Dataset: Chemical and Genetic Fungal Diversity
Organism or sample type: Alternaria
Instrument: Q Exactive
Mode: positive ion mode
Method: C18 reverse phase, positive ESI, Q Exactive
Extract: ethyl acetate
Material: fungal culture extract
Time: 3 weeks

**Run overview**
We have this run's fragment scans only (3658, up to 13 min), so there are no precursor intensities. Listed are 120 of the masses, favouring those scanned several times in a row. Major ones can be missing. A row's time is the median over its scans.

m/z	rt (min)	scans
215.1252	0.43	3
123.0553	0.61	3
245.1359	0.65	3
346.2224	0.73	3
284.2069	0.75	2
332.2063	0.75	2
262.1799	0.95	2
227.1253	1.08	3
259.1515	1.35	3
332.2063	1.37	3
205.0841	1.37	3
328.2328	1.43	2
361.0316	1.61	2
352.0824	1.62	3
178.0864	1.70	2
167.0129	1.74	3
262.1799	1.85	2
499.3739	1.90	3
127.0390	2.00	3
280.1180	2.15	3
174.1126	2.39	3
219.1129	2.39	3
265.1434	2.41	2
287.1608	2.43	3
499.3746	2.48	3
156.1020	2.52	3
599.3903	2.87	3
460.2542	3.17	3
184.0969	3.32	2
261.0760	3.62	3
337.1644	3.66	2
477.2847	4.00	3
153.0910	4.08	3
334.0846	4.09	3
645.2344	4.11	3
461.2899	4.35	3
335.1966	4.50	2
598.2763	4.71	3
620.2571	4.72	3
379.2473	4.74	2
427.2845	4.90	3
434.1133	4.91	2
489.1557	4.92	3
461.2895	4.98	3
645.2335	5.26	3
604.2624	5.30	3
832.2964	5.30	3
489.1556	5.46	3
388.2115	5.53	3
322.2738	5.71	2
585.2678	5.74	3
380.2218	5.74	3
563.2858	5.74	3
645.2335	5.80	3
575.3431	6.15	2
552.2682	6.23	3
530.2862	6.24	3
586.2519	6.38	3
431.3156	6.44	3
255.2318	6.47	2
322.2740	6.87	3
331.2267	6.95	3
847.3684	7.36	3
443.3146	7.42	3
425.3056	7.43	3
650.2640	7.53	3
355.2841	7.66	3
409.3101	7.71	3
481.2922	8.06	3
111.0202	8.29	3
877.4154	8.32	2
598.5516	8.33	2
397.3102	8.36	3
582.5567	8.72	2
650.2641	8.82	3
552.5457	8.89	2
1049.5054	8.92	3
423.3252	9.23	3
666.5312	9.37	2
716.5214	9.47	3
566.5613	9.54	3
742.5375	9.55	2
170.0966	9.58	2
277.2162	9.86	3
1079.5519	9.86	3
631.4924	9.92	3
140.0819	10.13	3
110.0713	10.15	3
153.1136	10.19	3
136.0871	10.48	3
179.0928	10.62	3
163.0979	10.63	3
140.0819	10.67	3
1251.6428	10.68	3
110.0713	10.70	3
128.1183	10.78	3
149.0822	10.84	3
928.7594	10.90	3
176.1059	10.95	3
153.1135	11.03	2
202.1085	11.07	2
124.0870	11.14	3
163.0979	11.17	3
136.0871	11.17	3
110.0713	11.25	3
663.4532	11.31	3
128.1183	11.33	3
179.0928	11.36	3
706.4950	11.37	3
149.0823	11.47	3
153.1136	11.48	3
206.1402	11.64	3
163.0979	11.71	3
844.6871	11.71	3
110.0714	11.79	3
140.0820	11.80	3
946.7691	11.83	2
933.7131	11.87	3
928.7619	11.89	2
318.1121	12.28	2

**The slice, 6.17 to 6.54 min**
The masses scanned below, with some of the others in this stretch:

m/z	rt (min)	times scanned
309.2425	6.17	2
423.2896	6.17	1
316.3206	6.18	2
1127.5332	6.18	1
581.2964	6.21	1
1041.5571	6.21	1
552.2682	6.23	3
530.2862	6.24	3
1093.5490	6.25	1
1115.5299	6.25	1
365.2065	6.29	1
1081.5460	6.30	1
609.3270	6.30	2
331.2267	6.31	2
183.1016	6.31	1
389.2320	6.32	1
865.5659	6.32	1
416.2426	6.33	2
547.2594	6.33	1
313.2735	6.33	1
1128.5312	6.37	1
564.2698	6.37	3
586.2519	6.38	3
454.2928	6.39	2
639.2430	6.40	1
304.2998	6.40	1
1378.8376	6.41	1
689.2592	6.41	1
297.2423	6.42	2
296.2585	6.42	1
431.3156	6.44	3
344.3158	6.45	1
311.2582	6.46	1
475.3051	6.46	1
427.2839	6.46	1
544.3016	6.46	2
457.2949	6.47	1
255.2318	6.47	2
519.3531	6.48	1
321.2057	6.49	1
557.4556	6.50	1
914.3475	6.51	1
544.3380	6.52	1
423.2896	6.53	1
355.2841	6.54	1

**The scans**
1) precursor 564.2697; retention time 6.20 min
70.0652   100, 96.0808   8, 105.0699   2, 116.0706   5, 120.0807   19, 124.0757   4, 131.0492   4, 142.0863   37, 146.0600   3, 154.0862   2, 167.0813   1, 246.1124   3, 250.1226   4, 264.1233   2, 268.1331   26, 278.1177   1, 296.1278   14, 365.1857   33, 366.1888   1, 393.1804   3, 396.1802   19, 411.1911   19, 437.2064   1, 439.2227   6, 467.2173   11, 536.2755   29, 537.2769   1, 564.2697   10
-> Ion C31H38N3O7+, likely [M+H]+ of C31H37N3O7; structure open. (p = 0.99). Class: Peptidomimetics.
Candidates for C31H37N3O7 [M+H]+, with the chance of each:
  CC1NC(=O)C(C(C)C)OC(=O)C(Cc2ccccc2)NC(=O)C(Cc2ccccc2)OC(=O)C2CCCN2C1=O (in silico), p=18%
  other, p=82%
Peak formulas, by exact mass:
  564.2697 C31H38N3O7+ (precursor)
  536.2755 C30H38N3O6+
  467.2173 C26H31N2O6+
  439.2227 C25H31N2O5+
  411.1911 C23H27N2O5+
  396.1802 C23H26NO5+
  365.1857 C22H25N2O3+
  296.1278 C18H18NO3+
  268.1331 C17H18NO2+
  142.0863 C7H12NO2+
  124.0757 C7H10NO+
  120.0807 C8H10N+
  116.0706 C5H10NO2+
  96.0808 C6H10N+
  70.0652 C4H8N+

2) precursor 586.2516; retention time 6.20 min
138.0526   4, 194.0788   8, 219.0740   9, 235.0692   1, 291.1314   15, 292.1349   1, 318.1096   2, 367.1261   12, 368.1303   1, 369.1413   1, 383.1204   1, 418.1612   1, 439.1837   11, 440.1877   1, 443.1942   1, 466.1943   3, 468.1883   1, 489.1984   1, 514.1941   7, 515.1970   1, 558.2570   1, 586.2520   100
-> Ion C31H37N3NaO7+, likely [M+Na]+ of C31H37N3O7; structure open. (p = 0.98). Class: Peptidomimetics.
Candidates for C31H37N3O7 [M+Na]+, with the chance of each:
  CC1NC(=O)C(C(C)C)OC(=O)C(Cc2ccccc2)NC(=O)C(Cc2ccccc2)OC(=O)C2CCCN2C1=O (in silico), p=14%
  other, p=86%
Peak formulas, by exact mass:
  586.2520 C31H37N3NaO7+ (precursor)
  558.2570 C30H37N3NaO6+
  514.1941 C27H29N3NaO6+
  489.1984 C26H30N2NaO6+
  468.1883 C26H27N3NaO4+
  466.1943 C23H29N3NaO6+
  439.1837 C22H28N2NaO6+
  383.1204 C18H20N2NaO6+
  369.1413 C18H22N2NaO5+
  367.1261 C18H20N2NaO5+
  291.1314 C13H20N2NaO4+
  235.0692 C9H12N2NaO4+
  219.0740 C9H12N2NaO3+
  194.0788 C8H13NNaO3+
  138.0526 C5H9NNaO2+

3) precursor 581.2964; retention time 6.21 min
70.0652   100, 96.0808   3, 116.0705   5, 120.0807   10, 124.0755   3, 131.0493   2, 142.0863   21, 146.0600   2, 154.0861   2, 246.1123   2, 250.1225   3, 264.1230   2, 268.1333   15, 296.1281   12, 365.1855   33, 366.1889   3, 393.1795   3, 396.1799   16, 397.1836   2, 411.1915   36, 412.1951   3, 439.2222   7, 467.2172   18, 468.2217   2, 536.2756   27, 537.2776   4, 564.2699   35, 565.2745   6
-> Ion C31H41N4O7+, likely [M+NH4]+ of C31H37N3O7; structure open. (p = 1.00). Class: Peptidomimetics.
Candidates for C31H37N3O7 [M+NH4]+, with the chance of each:
  CC1NC(=O)C(C(C)C)OC(=O)C(Cc2ccccc2)NC(=O)C(Cc2ccccc2)OC(=O)C2CCCN2C1=O (in silico), p=18%
  other, p=82%
Peak formulas, by exact mass:
  564.2699 C31H38N3O7+
  536.2756 C30H38N3O6+
  467.2172 C26H31N2O6+
  439.2222 C25H31N2O5+
  411.1915 C23H27N2O5+
  396.1799 C23H26NO5+
  365.1855 C22H25N2O3+
  296.1281 C18H18NO3+
  268.1333 C17H18NO2+
  142.0863 C7H12NO2+
  120.0807 C8H10N+
  116.0705 C5H10NO2+
  70.0652 C4H8N+

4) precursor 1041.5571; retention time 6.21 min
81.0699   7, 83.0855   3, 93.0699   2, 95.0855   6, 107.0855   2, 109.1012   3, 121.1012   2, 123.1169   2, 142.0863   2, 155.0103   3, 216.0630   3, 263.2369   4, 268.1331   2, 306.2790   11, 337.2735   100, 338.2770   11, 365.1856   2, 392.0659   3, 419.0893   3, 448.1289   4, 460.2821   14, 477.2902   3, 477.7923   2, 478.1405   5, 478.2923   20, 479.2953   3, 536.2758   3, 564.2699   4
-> Low-mass fragments fit 95.0855 C7H11+, 81.0699 C6H9+.

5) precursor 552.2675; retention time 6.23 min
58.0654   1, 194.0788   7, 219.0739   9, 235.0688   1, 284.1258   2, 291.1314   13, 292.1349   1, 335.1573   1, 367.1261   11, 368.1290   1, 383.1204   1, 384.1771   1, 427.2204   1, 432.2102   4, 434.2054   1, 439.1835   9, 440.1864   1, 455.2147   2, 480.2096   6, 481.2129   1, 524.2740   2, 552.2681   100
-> Ion C28H39N3NaO7+, likely [M+Na]+ of C28H39N3O7; structure open. (p = 0.99). Class: Peptidomimetics.
Peak formulas, by exact mass:
  552.2681 C28H39N3NaO7+ (precursor)
  524.2740 C27H39N3NaO6+
  480.2096 C24H31N3NaO6+
  455.2147 C23H32N2NaO6+
  439.1835 C22H28N2NaO6+
  434.2054 C23H29N3NaO4+
  432.2102 C20H31N3NaO6+
  427.2204 C22H32N2NaO5+
  383.1204 C18H20N2NaO6+
  367.1261 C18H20N2NaO5+
  335.1573 C15H24N2NaO5+
  291.1314 C13H20N2NaO4+
  284.1258 C15H19NNaO3+
  235.0688 C9H12N2NaO4+
  219.0739 C9H12N2NaO3+
  194.0788 C8H13NNaO3+
  58.0654 C3H8N+

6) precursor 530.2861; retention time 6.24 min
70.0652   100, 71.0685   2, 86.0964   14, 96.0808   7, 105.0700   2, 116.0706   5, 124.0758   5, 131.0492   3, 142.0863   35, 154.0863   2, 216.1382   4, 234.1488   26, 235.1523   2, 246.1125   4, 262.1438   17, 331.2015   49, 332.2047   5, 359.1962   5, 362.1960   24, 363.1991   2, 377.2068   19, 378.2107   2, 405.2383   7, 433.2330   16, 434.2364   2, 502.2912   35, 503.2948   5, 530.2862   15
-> Comes out with scan 5, and together they fit one molecule, C28H39N3O7, as [M+Na]+ there and [M+H]+ here. The ion is then C28H40N3O7+.
Peak formulas, by exact mass:
  530.2862 C28H40N3O7+ (precursor)
  502.2912 C27H40N3O6+
  433.2330 C23H33N2O6+
  405.2383 C22H33N2O5+
  377.2068 C20H29N2O5+
  362.1960 C20H28NO5+
  359.1962 C20H27N2O4+
  331.2015 C19H27N2O3+
  262.1438 C15H20NO3+
  246.1125 C14H16NO3+
  234.1488 C14H20NO2+
  142.0863 C7H12NO2+
  124.0758 C7H10NO+
  116.0706 C5H10NO2+
  96.0808 C6H10N+
  86.0964 C5H12N+
  70.0652 C4H8N+

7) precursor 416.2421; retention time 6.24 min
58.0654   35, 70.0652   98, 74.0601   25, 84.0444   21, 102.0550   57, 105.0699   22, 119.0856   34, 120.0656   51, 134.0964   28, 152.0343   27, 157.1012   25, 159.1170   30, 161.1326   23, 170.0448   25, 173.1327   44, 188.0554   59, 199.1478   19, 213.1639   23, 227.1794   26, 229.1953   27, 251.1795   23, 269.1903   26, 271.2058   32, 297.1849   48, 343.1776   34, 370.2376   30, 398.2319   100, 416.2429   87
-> Ion C24H34NO5+, likely [M+H]+ of C24H33NO5; structure open. (p = 0.78).
Peak formulas, by exact mass:
  416.2429 C24H34NO5+ (precursor)
  398.2319 C24H32NO4+
  370.2376 C23H32NO3+
  343.1776 C20H25NO4+•
  297.1849 C20H25O2+
  271.2058 C19H27O+
  269.1903 C19H25O+
  251.1795 C19H23+
  229.1953 C17H25+
  227.1794 C17H23+
  213.1639 C16H21+
  199.1478 C15H19+
  188.0554 C7H10NO5+
  173.1327 C13H17+
  170.0448 C7H8NO4+
  161.1326 C12H17+
  159.1170 C12H15+
  157.1012 C12H13+
  152.0343 C7H6NO3+
  134.0964 C9H12N+
  120.0656 C4H10NO3+
  119.0856 C9H11+
  105.0699 C8H9+
  102.0550 C4H8NO2+
  84.0444 C4H6NO+
  74.0601 C3H8NO+
  70.0652 C4H8N+
  58.0654 C3H8N+

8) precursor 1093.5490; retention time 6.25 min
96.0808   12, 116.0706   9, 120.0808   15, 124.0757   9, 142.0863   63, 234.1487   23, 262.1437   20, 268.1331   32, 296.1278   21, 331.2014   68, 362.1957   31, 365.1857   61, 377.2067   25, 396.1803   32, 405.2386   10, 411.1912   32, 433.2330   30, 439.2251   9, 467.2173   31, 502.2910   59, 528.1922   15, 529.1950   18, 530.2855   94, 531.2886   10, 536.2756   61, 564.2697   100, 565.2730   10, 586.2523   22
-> Low-mass fragments fit 142.0863 C7H12NO2+, 124.0757 C7H10NO+, 120.0808 C8H10N+, 116.0706 C5H10NO2+, 96.0808 C6H10N+.

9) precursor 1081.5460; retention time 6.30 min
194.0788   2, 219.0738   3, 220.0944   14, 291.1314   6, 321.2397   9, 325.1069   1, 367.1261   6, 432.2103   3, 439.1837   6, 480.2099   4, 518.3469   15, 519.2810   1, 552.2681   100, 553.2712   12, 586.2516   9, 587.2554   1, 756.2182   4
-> Appears at about the same time as scan 5, and together they fit one molecule, C28H39N3O7, as [M+Na]+ there and [2M+Na]+ here. The ion is then C56H78N6NaO14+.

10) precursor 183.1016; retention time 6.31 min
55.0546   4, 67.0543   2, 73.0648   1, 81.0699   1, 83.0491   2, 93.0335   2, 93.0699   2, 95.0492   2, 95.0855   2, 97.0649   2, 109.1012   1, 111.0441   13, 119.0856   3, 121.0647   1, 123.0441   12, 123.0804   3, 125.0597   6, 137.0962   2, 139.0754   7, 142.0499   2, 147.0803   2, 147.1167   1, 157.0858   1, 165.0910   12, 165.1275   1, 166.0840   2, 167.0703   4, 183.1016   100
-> Ion C10H15O3+, likely [M+H]+ of C10H14O3; structure open. (p = 0.86).
Peak formulas, by exact mass:
  183.1016 C10H15O3+ (precursor)
  167.0703 C9H11O3+
  165.0910 C10H13O2+
  157.0858 C8H13O3+
  147.0803 C10H11O+
  139.0754 C8H11O2+
  137.0962 C9H13O+
  125.0597 C7H9O2+
  123.0804 C8H11O+
  123.0441 C7H7O2+
  121.0647 C8H9O+
  119.0856 C9H11+
  111.0441 C6H7O2+
  109.1012 C8H13+
  97.0649 C6H9O+
  95.0855 C7H11+
  95.0492 C6H7O+
  93.0699 C7H9+
  93.0335 C6H5O+
  83.0491 C5H7O+
  81.0699 C6H9+
  73.0648 C4H9O+
  67.0543 C5H7+
  55.0546 C4H7+

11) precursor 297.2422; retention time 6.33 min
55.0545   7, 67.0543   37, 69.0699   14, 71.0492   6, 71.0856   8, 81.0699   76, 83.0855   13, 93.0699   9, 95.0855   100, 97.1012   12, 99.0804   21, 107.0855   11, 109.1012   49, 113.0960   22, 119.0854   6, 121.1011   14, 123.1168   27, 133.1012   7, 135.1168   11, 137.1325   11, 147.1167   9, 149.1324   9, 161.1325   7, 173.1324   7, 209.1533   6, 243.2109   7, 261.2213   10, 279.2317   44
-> The ion is C18H33O3+. (p = 1.00).
Peak formulas, by exact mass:
  279.2317 C18H31O2+
  261.2213 C18H29O+
  243.2109 C18H27+
  209.1533 C13H21O2+
  161.1325 C12H17+
  149.1324 C11H17+
  147.1167 C11H15+
  137.1325 C10H17+
  135.1168 C10H15+
  133.1012 C10H13+
  123.1168 C9H15+
  121.1011 C9H13+
  119.0854 C9H11+
  113.0960 C7H13O+
  109.1012 C8H13+
  107.0855 C8H11+
  99.0804 C6H11O+
  97.1012 C7H13+
  95.0855 C7H11+
  93.0699 C7H9+
  83.0855 C6H11+
  81.0699 C6H9+
  71.0856 C5H11+
  71.0492 C4H7O+
  69.0699 C5H9+
  67.0543 C5H7+
  55.0545 C4H7+

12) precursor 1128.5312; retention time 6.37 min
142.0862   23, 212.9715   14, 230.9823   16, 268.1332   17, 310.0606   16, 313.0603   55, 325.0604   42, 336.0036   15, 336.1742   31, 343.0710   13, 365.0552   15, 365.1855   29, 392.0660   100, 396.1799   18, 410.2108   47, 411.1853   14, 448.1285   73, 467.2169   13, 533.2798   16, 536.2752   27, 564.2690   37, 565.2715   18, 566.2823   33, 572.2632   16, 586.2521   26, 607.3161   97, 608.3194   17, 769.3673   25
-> Low-mass fragments fit 142.0862 C7H12NO2+.

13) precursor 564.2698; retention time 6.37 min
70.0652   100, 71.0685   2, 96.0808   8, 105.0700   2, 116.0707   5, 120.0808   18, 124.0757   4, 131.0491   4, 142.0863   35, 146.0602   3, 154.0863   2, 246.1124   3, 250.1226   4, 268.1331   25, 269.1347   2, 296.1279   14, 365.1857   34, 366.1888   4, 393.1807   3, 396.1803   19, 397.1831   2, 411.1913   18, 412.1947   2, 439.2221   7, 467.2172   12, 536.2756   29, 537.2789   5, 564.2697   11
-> Ion C31H38N3O7+, likely [M+H]+ of C31H37N3O7; structure open. (p = 0.99). Class: Peptidomimetics.
Candidates for C31H37N3O7 [M+H]+, with the chance of each:
  CC1NC(=O)C(C(C)C)OC(=O)C(Cc2ccccc2)NC(=O)C(Cc2ccccc2)OC(=O)C2CCCN2C1=O (in silico), p=18%
  other, p=82%
Peak formulas, by exact mass:
  564.2697 C31H38N3O7+ (precursor)
  536.2756 C30H38N3O6+
  467.2172 C26H31N2O6+
  439.2221 C25H31N2O5+
  411.1913 C23H27N2O5+
  396.1803 C23H26NO5+
  365.1857 C22H25N2O3+
  296.1279 C18H18NO3+
  268.1331 C17H18NO2+
  142.0863 C7H12NO2+
  124.0757 C7H10NO+
  120.0808 C8H10N+
  116.0707 C5H10NO2+
  96.0808 C6H10N+
  70.0652 C4H8N+

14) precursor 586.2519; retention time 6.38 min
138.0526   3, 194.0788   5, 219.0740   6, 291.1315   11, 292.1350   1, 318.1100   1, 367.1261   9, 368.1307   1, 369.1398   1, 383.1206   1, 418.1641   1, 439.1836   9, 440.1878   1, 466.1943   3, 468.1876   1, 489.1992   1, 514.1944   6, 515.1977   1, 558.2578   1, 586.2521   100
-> Ion C31H37N3NaO7+, likely [M+Na]+ of C31H37N3O7; structure open. (p = 0.98). Class: Peptidomimetics.
Candidates for C31H37N3O7 [M+Na]+, with the chance of each:
  CC1NC(=O)C(C(C)C)OC(=O)C(Cc2ccccc2)NC(=O)C(Cc2ccccc2)OC(=O)C2CCCN2C1=O (in silico), p=14%
  other, p=86%
Peak formulas, by exact mass:
  586.2521 C31H37N3NaO7+ (precursor)
  558.2578 C30H37N3NaO6+
  514.1944 C27H29N3NaO6+
  489.1992 C26H30N2NaO6+
  466.1943 C23H29N3NaO6+
  439.1836 C22H28N2NaO6+
  418.1641 C25H24NO5+
  383.1206 C18H20N2NaO6+
  367.1261 C18H20N2NaO5+
  318.1100 C18H17NNaO3+
  291.1315 C13H20N2NaO4+
  219.0740 C9H12N2NaO3+
  194.0788 C8H13NNaO3+
  138.0526 C5H9NNaO2+

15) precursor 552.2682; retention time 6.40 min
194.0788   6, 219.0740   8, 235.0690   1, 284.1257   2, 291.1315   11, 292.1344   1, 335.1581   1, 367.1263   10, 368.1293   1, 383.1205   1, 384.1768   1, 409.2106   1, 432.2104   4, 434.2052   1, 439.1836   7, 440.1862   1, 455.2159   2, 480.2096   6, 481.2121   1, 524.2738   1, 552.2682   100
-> Ion C28H39N3NaO7+, likely [M+Na]+ of C28H39N3O7; structure open. (p = 0.99). Class: Peptidomimetics.
Peak formulas, by exact mass:
  552.2682 C28H39N3NaO7+ (precursor)
  524.2738 C27H39N3NaO6+
  480.2096 C24H31N3NaO6+
  455.2159 C23H32N2NaO6+
  439.1836 C22H28N2NaO6+
  434.2052 C23H29N3NaO4+
  432.2104 C20H31N3NaO6+
  409.2106 C22H30N2NaO4+
  384.1768 C17H26N3O7+
  383.1205 C18H20N2NaO6+
  367.1263 C18H20N2NaO5+
  335.1581 C15H24N2NaO5+
  291.1315 C13H20N2NaO4+
  284.1257 C15H19NNaO3+
  235.0690 C9H12N2NaO4+
  219.0740 C9H12N2NaO3+
  194.0788 C8H13NNaO3+

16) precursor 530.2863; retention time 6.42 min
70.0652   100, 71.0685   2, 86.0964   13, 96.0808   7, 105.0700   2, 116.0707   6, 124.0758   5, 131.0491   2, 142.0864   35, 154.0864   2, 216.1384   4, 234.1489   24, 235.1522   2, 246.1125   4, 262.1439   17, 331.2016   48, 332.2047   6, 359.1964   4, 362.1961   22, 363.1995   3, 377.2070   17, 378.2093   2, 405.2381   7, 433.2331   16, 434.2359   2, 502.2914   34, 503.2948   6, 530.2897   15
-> Elutes with scan 5, and the two masses fit one molecule, C28H39N3O7, as [M+Na]+ there and [M+H]+ here. That would make the ion C28H40N3O7+.
Peak formulas, by exact mass:
  530.2897 C28H40N3O7+ (precursor)
  502.2914 C27H40N3O6+
  433.2331 C23H33N2O6+
  405.2381 C22H33N2O5+
  377.2070 C20H29N2O5+
  362.1961 C20H28NO5+
  359.1964 C20H27N2O4+
  331.2016 C19H27N2O3+
  262.1439 C15H20NO3+
  234.1489 C14H20NO2+
  216.1384 C14H18NO+
  142.0864 C7H12NO2+
  124.0758 C7H10NO+
  116.0707 C5H10NO2+
  96.0808 C6H10N+
  86.0964 C5H12N+
  70.0652 C4H8N+

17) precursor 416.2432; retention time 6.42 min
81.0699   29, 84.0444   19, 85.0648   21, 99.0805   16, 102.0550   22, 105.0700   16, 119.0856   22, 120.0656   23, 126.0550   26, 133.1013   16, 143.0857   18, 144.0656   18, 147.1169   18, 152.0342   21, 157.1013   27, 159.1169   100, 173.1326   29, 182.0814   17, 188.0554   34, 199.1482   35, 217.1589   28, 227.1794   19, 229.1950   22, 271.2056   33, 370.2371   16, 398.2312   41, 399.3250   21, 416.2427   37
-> Ion C24H34NO5+, likely [M+H]+ of C24H33NO5; structure open. (p = 0.95).
Peak formulas, by exact mass:
  416.2427 C24H34NO5+ (precursor)
  370.2371 C23H32NO3+
  271.2056 C19H27O+
  229.1950 C17H25+
  227.1794 C17H23+
  217.1589 C15H21O+
  199.1482 C15H19+
  188.0554 C7H10NO5+
  182.0814 C9H12NO3+
  173.1326 C13H17+
  159.1169 C12H15+
  157.1013 C12H13+
  152.0342 C7H6NO3+
  147.1169 C11H15+
  144.0656 C6H10NO3+
  143.0857 C11H11+
  133.1013 C10H13+
  126.0550 C6H8NO2+
  120.0656 C4H10NO3+
  119.0856 C9H11+
  105.0700 C8H9+
  102.0550 C4H8NO2+
  99.0805 C6H11O+
  85.0648 C5H9O+
  84.0444 C4H6NO+
  81.0699 C6H9+

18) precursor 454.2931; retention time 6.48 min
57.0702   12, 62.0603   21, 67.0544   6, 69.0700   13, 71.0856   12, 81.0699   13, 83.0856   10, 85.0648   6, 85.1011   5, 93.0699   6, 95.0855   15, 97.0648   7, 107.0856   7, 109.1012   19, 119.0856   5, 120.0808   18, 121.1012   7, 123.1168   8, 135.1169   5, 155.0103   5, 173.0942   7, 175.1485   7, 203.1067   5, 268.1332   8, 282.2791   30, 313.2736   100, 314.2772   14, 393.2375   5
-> lysophosphatidylethanolamine; LPE 16:0; C21H44NO7P; [M+H]+. The spectrum gives chain length, not branching or attachment site.
Peak formulas, by exact mass:
  313.2736 C19H37O3+
  282.2791 C18H36NO+
  203.1067 C13H15O2+
  175.1485 C13H19+
  155.0103 C3H8O5P+
  135.1169 C10H15+
  123.1168 C9H15+
  121.1012 C9H13+
  120.0808 C8H10N+
  119.0856 C9H11+
  109.1012 C8H13+
  107.0856 C8H11+
  97.0648 C6H9O+
  95.0855 C7H11+
  93.0699 C7H9+
  85.1011 C6H13+
  85.0648 C5H9O+
  83.0856 C6H11+
  81.0699 C6H9+
  71.0856 C5H11+
  69.0700 C5H9+
  67.0544 C5H7+
  62.0603 C2H8NO+
  57.0702 C4H9+

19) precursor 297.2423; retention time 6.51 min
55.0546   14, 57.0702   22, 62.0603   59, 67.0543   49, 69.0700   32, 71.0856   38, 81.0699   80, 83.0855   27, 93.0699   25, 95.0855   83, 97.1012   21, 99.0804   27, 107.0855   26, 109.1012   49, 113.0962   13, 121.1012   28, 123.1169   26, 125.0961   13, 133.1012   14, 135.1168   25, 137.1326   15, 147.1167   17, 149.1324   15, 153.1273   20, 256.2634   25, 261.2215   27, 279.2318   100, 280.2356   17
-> The ion is C18H33O3+. (p = 1.00).
Peak formulas, by exact mass:
  279.2318 C18H31O2+
  261.2215 C18H29O+
  153.1273 C10H17O+
  149.1324 C11H17+
  147.1167 C11H15+
  137.1326 C10H17+
  135.1168 C10H15+
  133.1012 C10H13+
  125.0961 C8H13O+
  123.1169 C9H15+
  121.1012 C9H13+
  113.0962 C7H13O+
  109.1012 C8H13+
  107.0855 C8H11+
  99.0804 C6H11O+
  97.1012 C7H13+
  95.0855 C7H11+
  93.0699 C7H9+
  83.0855 C6H11+
  81.0699 C6H9+
  71.0856 C5H11+
  69.0700 C5H9+
  67.0543 C5H7+
  57.0702 C4H9+
  55.0546 C4H7+

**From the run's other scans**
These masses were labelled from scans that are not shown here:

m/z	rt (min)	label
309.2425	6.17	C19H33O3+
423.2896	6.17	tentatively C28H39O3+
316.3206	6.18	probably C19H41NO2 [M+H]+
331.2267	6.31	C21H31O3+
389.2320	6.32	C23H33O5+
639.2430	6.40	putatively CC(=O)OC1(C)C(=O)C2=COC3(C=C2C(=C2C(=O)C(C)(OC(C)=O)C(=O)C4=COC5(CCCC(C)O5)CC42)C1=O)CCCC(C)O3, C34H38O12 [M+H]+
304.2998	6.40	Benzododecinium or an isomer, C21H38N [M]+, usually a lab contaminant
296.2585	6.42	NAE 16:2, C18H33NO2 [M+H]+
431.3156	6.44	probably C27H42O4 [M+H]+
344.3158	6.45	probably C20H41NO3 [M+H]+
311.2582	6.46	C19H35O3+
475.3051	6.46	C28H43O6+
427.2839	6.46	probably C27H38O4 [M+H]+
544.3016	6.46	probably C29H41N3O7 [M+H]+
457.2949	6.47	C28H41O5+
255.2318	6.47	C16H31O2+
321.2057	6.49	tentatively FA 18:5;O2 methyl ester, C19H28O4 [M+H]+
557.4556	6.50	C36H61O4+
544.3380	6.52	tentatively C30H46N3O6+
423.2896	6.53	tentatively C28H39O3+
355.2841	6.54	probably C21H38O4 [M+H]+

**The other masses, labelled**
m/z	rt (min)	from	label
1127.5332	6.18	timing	probably [2M+H]+ of the molecule that gives 581.2964 (C31H37N3O7)
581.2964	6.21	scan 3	probably C31H37N3O7 [M+NH4]+
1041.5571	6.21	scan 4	unlabelled
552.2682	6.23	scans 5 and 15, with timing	probably [M+Na]+ of the molecule that gives 530.2862 (C28H39N3O7)
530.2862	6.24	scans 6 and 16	probably C28H39N3O7 [M+H]+
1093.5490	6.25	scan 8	unlabelled
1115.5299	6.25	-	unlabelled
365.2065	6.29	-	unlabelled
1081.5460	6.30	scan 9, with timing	probably [2M+Na]+ of the molecule that gives 530.2862 (C28H39N3O7)
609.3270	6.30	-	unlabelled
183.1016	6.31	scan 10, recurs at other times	probably C10H14O3 [M+H]+ (perhaps background, or a peak's tail)
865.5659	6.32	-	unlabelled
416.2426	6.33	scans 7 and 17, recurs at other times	probably C24H33NO5 [M+H]+ (perhaps background, or a peak's tail)
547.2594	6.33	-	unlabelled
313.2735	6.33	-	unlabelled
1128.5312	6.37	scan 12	unlabelled
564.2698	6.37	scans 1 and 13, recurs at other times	probably C31H37N3O7 [M+H]+ (perhaps background, or a peak's tail)
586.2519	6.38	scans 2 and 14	probably C31H37N3O7 [M+Na]+
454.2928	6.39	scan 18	LPE 16:0, C21H44NO7P [M+H]+
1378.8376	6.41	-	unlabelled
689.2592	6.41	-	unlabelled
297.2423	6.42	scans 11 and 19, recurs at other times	C18H33O3+ (perhaps background, or a peak's tail)
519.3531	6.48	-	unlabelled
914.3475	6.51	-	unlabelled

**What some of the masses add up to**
- At 6.21 min, 2 masses probably come from one molecule, C31H37N3O7: 581.2964 [M+NH4]+ and 1127.5332 [2M+H]+.
- At 6.24 min, 3 masses probably come from one molecule, C28H39N3O7: 530.2862 [M+H]+, 552.2682 [M+Na]+ and 1081.5460 [2M+Na]+.